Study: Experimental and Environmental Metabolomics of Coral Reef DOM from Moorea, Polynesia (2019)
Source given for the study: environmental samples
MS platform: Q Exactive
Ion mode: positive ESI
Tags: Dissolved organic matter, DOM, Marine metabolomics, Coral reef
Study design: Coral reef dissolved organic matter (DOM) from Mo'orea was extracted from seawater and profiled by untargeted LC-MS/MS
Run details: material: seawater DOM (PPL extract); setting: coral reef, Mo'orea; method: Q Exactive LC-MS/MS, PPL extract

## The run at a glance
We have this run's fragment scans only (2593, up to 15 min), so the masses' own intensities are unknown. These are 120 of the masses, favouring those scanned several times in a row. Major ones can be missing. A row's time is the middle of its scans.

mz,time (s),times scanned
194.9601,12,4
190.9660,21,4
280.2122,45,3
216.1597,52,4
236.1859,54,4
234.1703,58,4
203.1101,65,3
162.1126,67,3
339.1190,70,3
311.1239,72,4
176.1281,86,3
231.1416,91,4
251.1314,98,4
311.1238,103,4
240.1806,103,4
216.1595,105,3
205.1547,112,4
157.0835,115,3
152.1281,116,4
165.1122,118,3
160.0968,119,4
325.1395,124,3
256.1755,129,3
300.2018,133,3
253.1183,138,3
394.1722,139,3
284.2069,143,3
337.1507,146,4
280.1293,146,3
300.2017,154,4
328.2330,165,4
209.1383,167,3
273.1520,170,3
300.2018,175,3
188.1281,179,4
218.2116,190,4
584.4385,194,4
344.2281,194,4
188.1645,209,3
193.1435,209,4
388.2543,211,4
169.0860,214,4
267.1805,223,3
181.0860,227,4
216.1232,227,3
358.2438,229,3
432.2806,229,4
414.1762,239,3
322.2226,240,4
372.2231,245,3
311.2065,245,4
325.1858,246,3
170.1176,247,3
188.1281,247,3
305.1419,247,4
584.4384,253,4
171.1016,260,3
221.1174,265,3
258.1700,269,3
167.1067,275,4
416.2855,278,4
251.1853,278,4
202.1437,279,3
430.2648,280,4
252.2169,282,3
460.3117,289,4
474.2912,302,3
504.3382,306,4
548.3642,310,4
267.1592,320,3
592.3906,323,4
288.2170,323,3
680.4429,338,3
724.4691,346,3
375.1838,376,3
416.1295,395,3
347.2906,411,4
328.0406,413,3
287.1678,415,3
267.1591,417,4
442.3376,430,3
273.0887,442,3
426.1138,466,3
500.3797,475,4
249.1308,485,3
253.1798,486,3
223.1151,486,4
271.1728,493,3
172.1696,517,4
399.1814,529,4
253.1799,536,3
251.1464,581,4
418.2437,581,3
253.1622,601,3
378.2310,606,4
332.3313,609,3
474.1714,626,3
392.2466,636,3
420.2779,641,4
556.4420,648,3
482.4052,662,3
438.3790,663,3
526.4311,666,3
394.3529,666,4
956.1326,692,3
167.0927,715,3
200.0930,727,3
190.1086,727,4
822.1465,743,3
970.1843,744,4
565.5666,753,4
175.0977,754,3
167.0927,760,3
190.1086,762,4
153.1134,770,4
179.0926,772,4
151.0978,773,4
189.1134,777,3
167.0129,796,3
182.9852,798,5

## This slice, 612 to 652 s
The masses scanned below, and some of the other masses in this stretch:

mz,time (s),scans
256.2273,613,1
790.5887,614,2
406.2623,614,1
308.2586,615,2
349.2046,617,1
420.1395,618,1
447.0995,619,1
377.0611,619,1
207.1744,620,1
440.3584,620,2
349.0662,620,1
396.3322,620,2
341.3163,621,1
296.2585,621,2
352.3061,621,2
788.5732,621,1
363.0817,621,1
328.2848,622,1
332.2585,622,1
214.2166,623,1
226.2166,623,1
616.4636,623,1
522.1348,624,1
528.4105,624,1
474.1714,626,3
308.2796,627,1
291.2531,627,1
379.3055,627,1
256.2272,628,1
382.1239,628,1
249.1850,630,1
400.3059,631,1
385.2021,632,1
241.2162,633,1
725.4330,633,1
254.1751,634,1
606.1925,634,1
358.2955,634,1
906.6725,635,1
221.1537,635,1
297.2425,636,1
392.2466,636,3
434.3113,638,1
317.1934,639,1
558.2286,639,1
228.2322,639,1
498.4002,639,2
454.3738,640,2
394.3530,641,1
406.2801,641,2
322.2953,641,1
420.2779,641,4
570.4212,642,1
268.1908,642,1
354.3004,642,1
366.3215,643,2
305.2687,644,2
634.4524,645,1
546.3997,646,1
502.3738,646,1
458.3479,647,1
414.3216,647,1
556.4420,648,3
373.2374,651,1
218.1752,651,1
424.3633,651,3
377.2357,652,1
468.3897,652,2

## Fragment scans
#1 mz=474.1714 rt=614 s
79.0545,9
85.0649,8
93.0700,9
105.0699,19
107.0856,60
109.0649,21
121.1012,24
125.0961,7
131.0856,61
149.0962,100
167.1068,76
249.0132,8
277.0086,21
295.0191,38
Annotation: By mass alone: 167.1068 C10H15O2+, 149.0962 C10H13O+, 131.0856 C10H11+, 125.0961 C8H13O+, 121.1012 C9H13+, 109.0649 C7H9O+, 107.0856 C8H11+, 105.0699 C8H9+, 93.0700 C7H9+, 85.0649 C5H9O+, 79.0545 C6H7+.

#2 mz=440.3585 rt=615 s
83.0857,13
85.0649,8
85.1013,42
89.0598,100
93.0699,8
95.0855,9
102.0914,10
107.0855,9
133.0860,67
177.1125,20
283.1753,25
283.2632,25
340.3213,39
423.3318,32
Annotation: Composition C22H50NO7+; not identified further. Class: Organooxygen compounds.
Peaks:
83.0857 = C6H11+
85.0649 = C5H9O+
85.1013 = C6H13+
89.0598 = C4H9O2+
93.0699 = C7H9+
95.0855 = C7H11+
107.0855 = C8H11+
133.0860 = C6H13O3+
177.1125 = C8H17O4+
283.1753 = C12H27O7+ (loss of C10H23N)
340.3213 = C21H42NO2+
423.3318 = C22H47O7+ (loss of NH3)

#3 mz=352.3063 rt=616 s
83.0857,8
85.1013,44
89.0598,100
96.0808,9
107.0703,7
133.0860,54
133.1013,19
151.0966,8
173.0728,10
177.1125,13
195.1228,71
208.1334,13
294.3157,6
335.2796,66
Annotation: Likely formula C18H38O5 ([M+NH4]+, ion C18H42NO5+).
Chance of each structure for C18H38O5 [M+NH4]+:
2-[2-[2-(2-decoxyethoxy)ethoxy]ethoxy]ethanol, CCCCCCCCCCOCCOCCOCCOCCO (0.37)
2-[2-[2-[2-(8-methylnonoxy)ethoxy]ethoxy]ethoxy]ethanol, CC(C)CCCCCCCOCCOCCOCCOCCO (0.05)
not listed (0.58)
Peaks:
83.0857 = C6H11+
85.1013 = C6H13+
107.0703 = C4H11O3+
133.1013 = C10H13+
151.0966 = C6H15O4+
195.1228 = C8H19O5+ (loss of C10H23N)
335.2796 = C18H39O5+ (loss of NH3)

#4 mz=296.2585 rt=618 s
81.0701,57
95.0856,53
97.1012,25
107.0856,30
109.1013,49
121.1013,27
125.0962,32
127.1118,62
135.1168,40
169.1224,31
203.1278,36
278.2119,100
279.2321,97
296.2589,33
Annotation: Ion formula probably C18H34NO2+.
Peaks:
81.0701 = C6H9+
95.0856 = C7H11+
97.1012 = C7H13+ (loss of C11H21NO2)
107.0856 = C8H11+ (loss of C10H23NO2)
109.1013 = C8H13+ (loss of C10H21NO2)
121.1013 = C9H13+ (loss of C9H21NO2)
125.0962 = C8H13O+ (loss of C10H21NO)
127.1118 = C8H15O+ (loss of C10H19NO)
135.1168 = C10H15+ (loss of C8H19NO2)
169.1224 = C10H17O2+ (loss of C8H17N)
279.2321 = C18H31O2+ (loss of NH3)
296.2589 = precursor

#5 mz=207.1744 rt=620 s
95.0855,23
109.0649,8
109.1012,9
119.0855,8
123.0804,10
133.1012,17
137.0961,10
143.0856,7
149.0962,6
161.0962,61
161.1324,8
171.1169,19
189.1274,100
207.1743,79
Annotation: Ion formula probably C14H23O+. Much of the strong signal is not assigned to this ion.

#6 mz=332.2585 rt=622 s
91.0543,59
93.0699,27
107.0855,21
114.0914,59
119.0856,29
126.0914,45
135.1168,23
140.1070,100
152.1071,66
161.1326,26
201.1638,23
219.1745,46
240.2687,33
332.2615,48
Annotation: Likely formula C21H33NO2 ([M+H]+, ion C21H34NO2+).
Peaks:
91.0543 = C7H7+
93.0699 = C7H9+
107.0855 = C8H11+
114.0914 = C6H12NO+
119.0856 = C9H11+
126.0914 = C7H12NO+
135.1168 = C10H15+ (loss of C11H19NO2)
140.1070 = C8H14NO+ (loss of C13H20O)
152.1071 = C9H14NO+ (loss of C12H20O)
161.1326 = C12H17+ (loss of C9H17NO2)
201.1638 = C15H21+ (loss of C6H13NO2)
219.1745 = C15H23O+ (loss of C6H11NO)
332.2615 = precursor

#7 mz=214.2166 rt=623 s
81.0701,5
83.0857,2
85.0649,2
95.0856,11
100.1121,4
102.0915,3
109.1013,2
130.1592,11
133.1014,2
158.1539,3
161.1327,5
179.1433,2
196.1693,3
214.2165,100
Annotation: Composition C13H28NO+; not identified further.
Peaks:
81.0701 = C6H9+
83.0857 = C6H11+ (loss of C7H17NO)
85.0649 = C5H9O+ (loss of C8H19N)
95.0856 = C7H11+
100.1121 = C6H14N+ (loss of C7H14O)
102.0915 = C5H12NO+ (loss of C8H16)
109.1013 = C8H13+
130.1592 = C8H20N+ (loss of C5H8O)
158.1539 = C9H20NO+ (loss of C4H8)
214.2165 = precursor

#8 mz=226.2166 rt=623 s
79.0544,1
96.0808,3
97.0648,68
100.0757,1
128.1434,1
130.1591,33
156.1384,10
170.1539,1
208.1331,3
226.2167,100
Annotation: Composition C14H28NO+; not identified further.
Peaks:
97.0648 = C6H9O+ (loss of C8H19N)
130.1591 = C8H20N+ (loss of C6H8O)
156.1384 = C9H18NO+ (loss of C5H10)
226.2167 = precursor

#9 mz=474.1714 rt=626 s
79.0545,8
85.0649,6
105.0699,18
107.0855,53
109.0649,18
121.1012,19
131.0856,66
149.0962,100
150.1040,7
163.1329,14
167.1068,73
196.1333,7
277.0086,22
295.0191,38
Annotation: By mass alone: 167.1068 C10H15O2+, 163.1329 C8H19O3+, 149.0962 C10H13O+, 131.0856 C10H11+, 121.1012 C9H13+, 109.0649 C7H9O+, 107.0855 C8H11+, 105.0699 C8H9+, 85.0649 C5H9O+, 79.0545 C6H7+.

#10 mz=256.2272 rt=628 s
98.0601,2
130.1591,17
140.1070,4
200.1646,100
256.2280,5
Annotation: Likely formula C15H29NO2 ([M+H]+, ion C15H30NO2+).
Peaks:
130.1591 = C8H20N+ (loss of C7H10O2)
200.1646 = C11H22NO2+ (loss of C4H8)
256.2280 = precursor

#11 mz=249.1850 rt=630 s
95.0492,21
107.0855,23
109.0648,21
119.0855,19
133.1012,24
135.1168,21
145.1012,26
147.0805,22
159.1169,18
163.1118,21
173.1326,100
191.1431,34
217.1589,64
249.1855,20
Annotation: Composition C16H25O2+; not identified further.
Peaks:
95.0492 = C6H7O+ (loss of C10H18O)
107.0855 = C8H11+ (loss of C8H14O2)
109.0648 = C7H9O+ (loss of C9H16O)
119.0855 = C9H11+ (loss of C7H14O2)
133.1012 = C10H13+ (loss of C6H12O2)
135.1168 = C10H15+ (loss of C6H10O2)
145.1012 = C11H13+ (loss of C5H12O2)
147.0805 = C10H11O+ (loss of C6H14O)
159.1169 = C12H15+ (loss of C4H10O2)
163.1118 = C11H15O+ (loss of C5H10O)
173.1326 = C13H17+ (loss of C3H8O2)
191.1431 = C13H19O+ (loss of C3H6O)
217.1589 = C15H21O+ (loss of CH4O)
249.1855 = precursor

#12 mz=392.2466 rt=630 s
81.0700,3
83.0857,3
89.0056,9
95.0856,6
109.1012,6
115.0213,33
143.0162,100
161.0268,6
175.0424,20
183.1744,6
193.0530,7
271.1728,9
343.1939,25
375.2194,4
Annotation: Composition C19H38NO5S+; not identified further.
Peaks:
89.0056 = C3H5OS+
95.0856 = C7H11+
109.1012 = C8H13+
115.0213 = C5H7OS+
143.0162 = C6H7O2S+
161.0268 = C6H9O3S+
175.0424 = C7H11O3S+
183.1744 = C12H23O+
193.0530 = C7H13O4S+ (loss of C12H25NO)
271.1728 = C15H27O2S+ (loss of C4H11NO3)
343.1939 = C18H31O4S+

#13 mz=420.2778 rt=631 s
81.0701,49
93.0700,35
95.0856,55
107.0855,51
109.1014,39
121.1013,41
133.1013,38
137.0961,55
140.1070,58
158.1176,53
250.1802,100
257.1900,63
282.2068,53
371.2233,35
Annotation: Likely formula C21H41NO5S ([M+H]+, ion C21H42NO5S+). Class: Fatty Acyls. This scan alone may not settle the call.
Chance of each structure for C21H41NO5S [M+H]+:
CCCCCCCCC=CCCCCCCCC(=O)NCC(O)CS(=O)(=O)O (in silico) (0.11)
not listed (0.89)
Peaks:
81.0701 = C6H9+
93.0700 = C7H9+
95.0856 = C7H11+
107.0855 = C8H11+
109.1014 = C8H13+
121.1013 = C9H13+
133.1013 = C10H13+
137.0961 = C9H13O+
140.1070 = C8H14NO+
158.1176 = C8H16NO2+
257.1900 = C18H25O+
282.2068 = C16H28NO3+

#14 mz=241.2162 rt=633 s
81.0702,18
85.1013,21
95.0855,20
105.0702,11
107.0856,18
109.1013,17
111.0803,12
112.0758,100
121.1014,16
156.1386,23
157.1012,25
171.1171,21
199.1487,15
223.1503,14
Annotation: Ion formula probably C15H29O2+.

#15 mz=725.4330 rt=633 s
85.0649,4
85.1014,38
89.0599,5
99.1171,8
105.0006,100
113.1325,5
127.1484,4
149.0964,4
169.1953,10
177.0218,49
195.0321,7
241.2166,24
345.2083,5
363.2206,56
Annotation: Composition C36H69O10S2+; not identified further.
Peaks:
85.1014 = C6H13+
99.1171 = C7H15+
105.0006 = C3H5O2S+
113.1325 = C8H17+
169.1953 = C12H25+
177.0218 = C6H9O4S+
195.0321 = C6H11O5S+
241.2166 = C15H29O2+
363.2206 = C18H35O5S+

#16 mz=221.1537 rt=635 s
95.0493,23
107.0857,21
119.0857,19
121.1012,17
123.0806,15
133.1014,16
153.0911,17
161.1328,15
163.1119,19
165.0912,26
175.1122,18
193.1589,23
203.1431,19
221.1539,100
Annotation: Composition C14H21O2+; not identified further.
Peaks:
95.0493 = C6H7O+ (loss of C8H14O)
107.0857 = C8H11+ (loss of C6H10O2)
119.0857 = C9H11+ (loss of C5H10O2)
121.1012 = C9H13+ (loss of C5H8O2)
123.0806 = C8H11O+ (loss of C6H10O)
133.1014 = C10H13+ (loss of C4H8O2)
153.0911 = C9H13O2+ (loss of C5H8)
161.1328 = C12H17+ (loss of C2H4O2)
163.1119 = C11H15O+ (loss of C3H6O)
165.0912 = C10H13O2+ (loss of C4H8)
175.1122 = C12H15O+ (loss of C2H6O)
193.1589 = C13H21O+ (loss of CO)
203.1431 = C14H19O+ (loss of H2O)
221.1539 = precursor

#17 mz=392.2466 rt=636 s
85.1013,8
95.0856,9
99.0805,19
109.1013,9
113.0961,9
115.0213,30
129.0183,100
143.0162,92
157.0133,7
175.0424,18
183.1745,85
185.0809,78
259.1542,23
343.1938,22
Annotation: Ion formula probably C19H38NO5S+.
Peaks:
85.1013 = C6H13+
95.0856 = C7H11+
99.0805 = C6H11O+
109.1013 = C8H13+
113.0961 = C7H13O+
115.0213 = C5H7OS+
129.0183 = C5H5O4+
143.0162 = C6H7O2S+
157.0133 = C6H5O5+
175.0424 = C7H11O3S+
183.1745 = C12H23O+
185.0809 = C9H13O4+
259.1542 = C13H23O5+ (loss of C6H15NS)
343.1938 = C18H31O4S+

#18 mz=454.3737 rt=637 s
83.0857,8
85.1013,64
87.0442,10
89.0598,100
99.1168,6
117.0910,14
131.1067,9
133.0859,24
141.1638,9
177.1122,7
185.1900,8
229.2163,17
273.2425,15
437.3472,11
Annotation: [M+NH4]+ of C23H48O7; a weak lead is CCCCCCCCCCCOCCOCCOCCOCCOCCOCCO or something close to it.
Peaks:
83.0857 = C6H11+
85.1013 = C6H13+
87.0442 = C4H7O2+
89.0598 = C4H9O2+
99.1168 = C7H15+
117.0910 = C6H13O2+
131.1067 = C7H15O2+
133.0859 = C6H13O3+
141.1638 = C10H21+
177.1122 = C8H17O4+
185.1900 = C12H25O+
229.2163 = C14H29O2+
437.3472 = C23H49O7+ (loss of NH3)

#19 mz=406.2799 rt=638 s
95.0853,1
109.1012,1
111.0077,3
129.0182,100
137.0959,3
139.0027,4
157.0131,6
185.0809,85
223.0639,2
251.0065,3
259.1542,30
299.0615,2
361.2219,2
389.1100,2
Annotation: Likely formula C20H36O7 ([M+NH4]+, ion C20H40NO7+).
Chance of each structure for C20H36O7 [M+NH4]+:
CCCCCCOC(=O)C(O)(CC(=O)OCCCC)CC(=O)OCCCC (0.28)
CCCCCCOC(=O)CC(O)(CC(=O)OCCCC)C(=O)OCCCC (in silico) (0.15)
tributyl 2-ethoxypropane-1,2,3-tricarboxylate, CCCCOC(=O)CC(CC(=O)OCCCC)(OCC)C(=O)OCCCC (0.04)
not listed (0.53)
Peaks:
129.0182 = C5H5O4+
157.0131 = C6H5O5+
185.0809 = C9H13O4+
259.1542 = C13H23O5+ (loss of C7H17NO2)

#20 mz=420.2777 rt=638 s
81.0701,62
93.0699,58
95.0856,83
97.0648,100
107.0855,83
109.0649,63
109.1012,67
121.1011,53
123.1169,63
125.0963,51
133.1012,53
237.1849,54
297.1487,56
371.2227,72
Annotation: Likely formula C21H41NO5S ([M+H]+, ion C21H42NO5S+). This scan alone may not settle the call.
Chance of each structure for C21H41NO5S [M+H]+:
CCCCCCCCC=CCCCCCCCC(=O)NCC(O)CS(=O)(=O)O (in silico) (0.12)
not listed (0.88)
Peaks:
81.0701 = C6H9+
93.0699 = C7H9+
95.0856 = C7H11+
97.0648 = C6H9O+
107.0855 = C8H11+
109.0649 = C7H9O+
109.1012 = C8H13+
121.1011 = C9H13+
123.1169 = C9H15+
125.0963 = C8H13O+
133.1012 = C10H13+
237.1849 = C15H25O2+

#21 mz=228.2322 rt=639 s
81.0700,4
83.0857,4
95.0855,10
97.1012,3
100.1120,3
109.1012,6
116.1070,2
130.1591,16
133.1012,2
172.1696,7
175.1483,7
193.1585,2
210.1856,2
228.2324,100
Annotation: Likely formula C14H29NO ([M+H]+, ion C14H30NO+).
Peaks:
81.0700 = C6H9+
83.0857 = C6H11+ (loss of C8H19NO)
95.0855 = C7H11+
97.1012 = C7H13+ (loss of C7H17NO)
100.1120 = C6H14N+ (loss of C8H16O)
109.1012 = C8H13+
116.1070 = C6H14NO+ (loss of C8H16)
130.1591 = C8H20N+ (loss of C6H10O)
172.1696 = C10H22NO+ (loss of C4H8)
228.2324 = precursor

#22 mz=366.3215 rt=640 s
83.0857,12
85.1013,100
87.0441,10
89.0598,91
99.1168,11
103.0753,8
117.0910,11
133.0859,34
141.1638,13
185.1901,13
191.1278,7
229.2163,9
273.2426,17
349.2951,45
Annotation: Likely formula C19H40O5 ([M+NH4]+, ion C19H44NO5+).
Peaks:
83.0857 = C6H11+
85.1013 = C6H13+
87.0441 = C4H7O2+
99.1168 = C7H15+
103.0753 = C5H11O2+
117.0910 = C6H13O2+
141.1638 = C10H21+
185.1901 = C12H25O+
191.1278 = C9H19O4+
273.2426 = C16H33O3+
349.2951 = C19H41O5+ (loss of NH3)

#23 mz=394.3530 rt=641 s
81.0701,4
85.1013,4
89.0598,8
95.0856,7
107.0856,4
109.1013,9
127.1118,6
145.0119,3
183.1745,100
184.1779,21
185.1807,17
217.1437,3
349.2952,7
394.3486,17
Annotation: Likely formula C21H44O5 ([M+NH4]+, ion C21H48NO5+). This scan alone may not settle the call.
Peaks:
81.0701 = C6H9+
85.1013 = C6H13+
95.0856 = C7H11+
107.0856 = C8H11+
109.1013 = C8H13+
127.1118 = C8H15O+
183.1745 = C12H23O+
349.2952 = C19H41O5+ (loss of C2H7N)
394.3486 = precursor

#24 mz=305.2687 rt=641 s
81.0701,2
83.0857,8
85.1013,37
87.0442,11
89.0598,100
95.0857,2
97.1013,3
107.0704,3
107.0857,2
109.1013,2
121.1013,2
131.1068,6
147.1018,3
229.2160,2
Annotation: Likely formula C17H36O4 ([M+H]+, ion C17H37O4+).
Chance of each structure for C17H36O4 [M+H]+:
CCCCCCCCCCOCCOCCOCC(C)O (in silico) (0.17)
CCCCCCCCCCOCCOCCOCCCO (in silico) (0.03)
not listed (0.80)
Peaks:
83.0857 = C6H11+
85.1013 = C6H13+
87.0442 = C4H7O2+
131.1068 = C7H15O2+ (loss of C10H22O2)

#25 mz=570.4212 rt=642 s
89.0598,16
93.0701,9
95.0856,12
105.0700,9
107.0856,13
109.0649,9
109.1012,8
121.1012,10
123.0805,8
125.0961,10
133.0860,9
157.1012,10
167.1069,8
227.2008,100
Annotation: Likely formula C28H56O10 ([M+NH4]+, ion C28H60NO10+).
Chance of each structure for C28H56O10 [M+NH4]+:
CCCCCCCCCCCC(=O)OCCOCCOCCOCCOCCOCCOCCOCCO (0.49)
not listed (0.51)
Peaks:
89.0598 = C4H9O2+
93.0701 = C7H9+
95.0856 = C7H11+
105.0700 = C8H9+
107.0856 = C8H11+
109.0649 = C7H9O+
109.1012 = C8H13+
121.1012 = C9H13+
123.0805 = C8H11O+
125.0961 = C8H13O+
133.0860 = C6H13O3+
157.1012 = C12H13+
167.1069 = C10H15O2+
227.2008 = C14H27O2+

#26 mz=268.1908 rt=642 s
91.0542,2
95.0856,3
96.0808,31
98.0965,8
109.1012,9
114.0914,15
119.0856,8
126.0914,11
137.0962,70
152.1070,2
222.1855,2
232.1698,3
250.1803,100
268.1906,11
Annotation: Composition C15H26NO3+; not identified further.
Peaks:
96.0808 = C6H10N+ (loss of C9H16O3)
98.0965 = C6H12N+ (loss of C9H14O3)
109.1012 = C8H13+ (loss of C7H13NO3)
114.0914 = C6H12NO+ (loss of C9H14O2)
119.0856 = C9H11+ (loss of C6H15NO3)
126.0914 = C7H12NO+ (loss of C8H14O2)
137.0962 = C9H13O+ (loss of C6H13NO2)
250.1803 = C15H24NO2+ (loss of H2O)
268.1906 = precursor

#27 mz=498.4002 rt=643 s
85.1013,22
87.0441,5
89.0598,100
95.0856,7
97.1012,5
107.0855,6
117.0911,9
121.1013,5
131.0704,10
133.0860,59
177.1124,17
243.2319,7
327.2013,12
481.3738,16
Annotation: [M+NH4]+ of C25H52O8; a weak lead is CCCCCCCCCCCOCCOCCOCCOCCOCCOCCOCCO or something close to it.
Chance of each structure for C25H52O8 [M+NH4]+:
CCCCCCCCCCCOCCOCCOCCOCCOCCOCCOCCO (0.37)
not listed (0.63)
Peaks:
85.1013 = C6H13+
87.0441 = C4H7O2+
89.0598 = C4H9O2+
95.0856 = C7H11+
97.1012 = C7H13+
107.0855 = C8H11+
117.0911 = C6H13O2+
121.1013 = C9H13+
131.0704 = C6H11O3+
133.0860 = C6H13O3+
177.1124 = C8H17O4+
243.2319 = C15H31O2+
327.2013 = C14H31O8+ (loss of C11H25N)
481.3738 = C25H53O8+ (loss of NH3)

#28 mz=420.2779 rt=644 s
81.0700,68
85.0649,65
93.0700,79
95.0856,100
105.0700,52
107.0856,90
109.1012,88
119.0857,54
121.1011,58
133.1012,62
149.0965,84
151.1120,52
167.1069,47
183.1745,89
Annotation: Likely formula C21H41NO5S ([M+H]+, ion C21H42NO5S+). This scan alone may not settle the call.
Chance of each structure for C21H41NO5S [M+H]+:
CCCCCCCCC=CCCCCCCCC(=O)NCC(O)CS(=O)(=O)O (in silico) (0.11)
not listed (0.89)
Peaks:
81.0700 = C6H9+
85.0649 = C5H9O+
93.0700 = C7H9+
95.0856 = C7H11+
105.0700 = C8H9+
107.0856 = C8H11+
109.1012 = C8H13+
119.0857 = C9H11+
121.1011 = C9H13+
133.1012 = C10H13+
149.0965 = C10H13O+
151.1120 = C10H15O+
167.1069 = C10H15O2+
183.1745 = C12H23O+

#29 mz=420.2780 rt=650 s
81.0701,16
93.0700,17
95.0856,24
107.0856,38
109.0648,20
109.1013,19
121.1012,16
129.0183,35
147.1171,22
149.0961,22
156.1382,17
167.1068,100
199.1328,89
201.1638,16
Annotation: Ion formula probably C21H42NO5S+. Another ion of the same compound would help confirm this.
Peaks:
81.0701 = C6H9+
93.0700 = C7H9+
95.0856 = C7H11+
107.0856 = C8H11+
109.0648 = C7H9O+
109.1013 = C8H13+
121.1012 = C9H13+
129.0183 = C5H5O4+
147.1171 = C11H15+
149.0961 = C10H13O+
156.1382 = C9H18NO+
167.1068 = C10H15O2+
199.1328 = C11H19O3+
201.1638 = C15H21+

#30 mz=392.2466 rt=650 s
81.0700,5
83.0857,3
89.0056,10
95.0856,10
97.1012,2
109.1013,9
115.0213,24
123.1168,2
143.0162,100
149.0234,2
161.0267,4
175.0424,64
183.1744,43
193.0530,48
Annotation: Likely formula C19H34O5S ([M+NH4]+, ion C19H38NO5S+).
Peaks:
81.0700 = C6H9+
89.0056 = C3H5OS+
95.0856 = C7H11+
109.1013 = C8H13+
115.0213 = C5H7OS+
143.0162 = C6H7O2S+
175.0424 = C7H11O3S+
183.1744 = C12H23O+
193.0530 = C7H13O4S+ (loss of C12H25NO)

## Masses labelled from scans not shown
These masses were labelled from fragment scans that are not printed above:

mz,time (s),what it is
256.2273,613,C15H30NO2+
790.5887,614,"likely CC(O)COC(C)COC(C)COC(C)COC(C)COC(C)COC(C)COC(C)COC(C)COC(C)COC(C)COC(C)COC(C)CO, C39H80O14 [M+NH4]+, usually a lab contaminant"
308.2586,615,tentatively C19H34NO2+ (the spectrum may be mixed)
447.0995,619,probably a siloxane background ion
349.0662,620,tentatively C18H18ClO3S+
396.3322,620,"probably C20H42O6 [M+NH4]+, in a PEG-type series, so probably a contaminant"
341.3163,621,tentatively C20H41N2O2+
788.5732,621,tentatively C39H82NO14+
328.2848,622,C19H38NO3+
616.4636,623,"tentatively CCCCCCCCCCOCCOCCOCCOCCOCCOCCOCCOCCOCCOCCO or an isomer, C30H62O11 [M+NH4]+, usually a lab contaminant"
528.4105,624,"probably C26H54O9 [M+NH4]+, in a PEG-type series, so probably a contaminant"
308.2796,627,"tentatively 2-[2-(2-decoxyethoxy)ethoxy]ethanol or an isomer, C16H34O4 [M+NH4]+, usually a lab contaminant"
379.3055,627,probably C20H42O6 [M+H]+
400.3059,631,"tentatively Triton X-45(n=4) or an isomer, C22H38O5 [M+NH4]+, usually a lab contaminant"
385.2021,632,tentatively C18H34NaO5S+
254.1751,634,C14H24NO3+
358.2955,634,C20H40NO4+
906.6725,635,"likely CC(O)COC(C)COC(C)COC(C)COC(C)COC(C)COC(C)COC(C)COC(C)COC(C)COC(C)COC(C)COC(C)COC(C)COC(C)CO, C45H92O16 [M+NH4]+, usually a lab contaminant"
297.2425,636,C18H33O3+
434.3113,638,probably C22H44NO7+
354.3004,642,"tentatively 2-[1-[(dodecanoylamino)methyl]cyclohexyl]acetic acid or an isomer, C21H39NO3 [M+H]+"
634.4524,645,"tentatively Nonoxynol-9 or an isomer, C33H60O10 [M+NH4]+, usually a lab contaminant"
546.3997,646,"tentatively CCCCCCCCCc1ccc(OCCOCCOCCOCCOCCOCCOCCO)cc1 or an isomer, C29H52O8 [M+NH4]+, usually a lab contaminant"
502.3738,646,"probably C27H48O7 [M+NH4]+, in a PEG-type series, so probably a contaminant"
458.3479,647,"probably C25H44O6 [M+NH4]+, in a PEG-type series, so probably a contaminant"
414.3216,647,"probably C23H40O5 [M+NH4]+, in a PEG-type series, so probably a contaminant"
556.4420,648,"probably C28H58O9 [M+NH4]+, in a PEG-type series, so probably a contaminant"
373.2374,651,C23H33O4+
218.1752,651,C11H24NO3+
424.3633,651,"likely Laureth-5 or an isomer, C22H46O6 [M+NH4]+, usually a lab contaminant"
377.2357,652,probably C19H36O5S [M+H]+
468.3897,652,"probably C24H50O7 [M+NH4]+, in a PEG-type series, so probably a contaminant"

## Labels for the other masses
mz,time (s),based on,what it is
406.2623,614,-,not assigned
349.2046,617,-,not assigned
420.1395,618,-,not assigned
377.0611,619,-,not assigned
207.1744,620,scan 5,tentatively C14H23O+ (the spectrum may be mixed)
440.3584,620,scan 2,"C22H50NO7+, in a PEG-type series, so probably a contaminant"
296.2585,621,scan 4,tentatively C18H34NO2+
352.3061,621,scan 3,"probably C18H38O5 [M+NH4]+, in a PEG-type series, so probably a contaminant"
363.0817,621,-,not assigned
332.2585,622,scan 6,probably C21H33NO2 [M+H]+
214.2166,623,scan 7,C13H28NO+
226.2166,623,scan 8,C14H28NO+
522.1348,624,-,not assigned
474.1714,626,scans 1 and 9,not assigned
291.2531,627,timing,"probably [M+H]+ of the molecule that gives 308.2796 (tentatively 2-[2-(2-decoxyethoxy)ethoxy]ethanol or an isomer), usually a lab contaminant"
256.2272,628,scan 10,probably C15H29NO2 [M+H]+
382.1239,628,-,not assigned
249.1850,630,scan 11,C16H25O2+
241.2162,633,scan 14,tentatively C15H29O2+
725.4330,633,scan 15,C36H69O10S2+
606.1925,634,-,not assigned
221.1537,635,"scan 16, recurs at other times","C14H21O2+ (perhaps background, or a peak's tail)"
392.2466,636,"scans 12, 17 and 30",probably C19H34O5S [M+NH4]+
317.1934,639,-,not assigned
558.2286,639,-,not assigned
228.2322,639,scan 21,probably C14H29NO [M+H]+
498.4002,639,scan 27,"tentatively CCCCCCCCCCCOCCOCCOCCOCCOCCOCCOCCO or an isomer, C25H52O8 [M+NH4]+, usually a lab contaminant"
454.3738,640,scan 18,"tentatively CCCCCCCCCCCOCCOCCOCCOCCOCCOCCO or an isomer, C23H48O7 [M+NH4]+, usually a lab contaminant"
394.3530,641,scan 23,"probably C21H44O5 [M+NH4]+, in a PEG-type series, so probably a contaminant"
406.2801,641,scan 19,probably C20H36O7 [M+NH4]+
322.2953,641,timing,probably [M+NH4]+ of the molecule that gives 305.2687 (C17H36O4)
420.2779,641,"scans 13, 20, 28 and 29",probably C21H41NO5S [M+H]+
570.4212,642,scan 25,probably C28H56O10 [M+NH4]+
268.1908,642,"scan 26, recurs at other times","C15H26NO3+ (perhaps background, or a peak's tail)"
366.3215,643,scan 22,"probably C19H40O5 [M+NH4]+, in a PEG-type series, so probably a contaminant"
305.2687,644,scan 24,probably C17H36O4 [M+H]+

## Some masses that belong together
- At 627 s, 2 masses probably come from one molecule, tentatively 2-[2-(2-decoxyethoxy)ethoxy]ethanol or an isomer (C16H34O4), usually a lab contaminant: 308.2796 [M+NH4]+ and 291.2531 [M+H]+.
- At 644 s, 2 masses probably come from one molecule, C17H36O4: 305.2687 [M+H]+ and 322.2953 [M+NH4]+.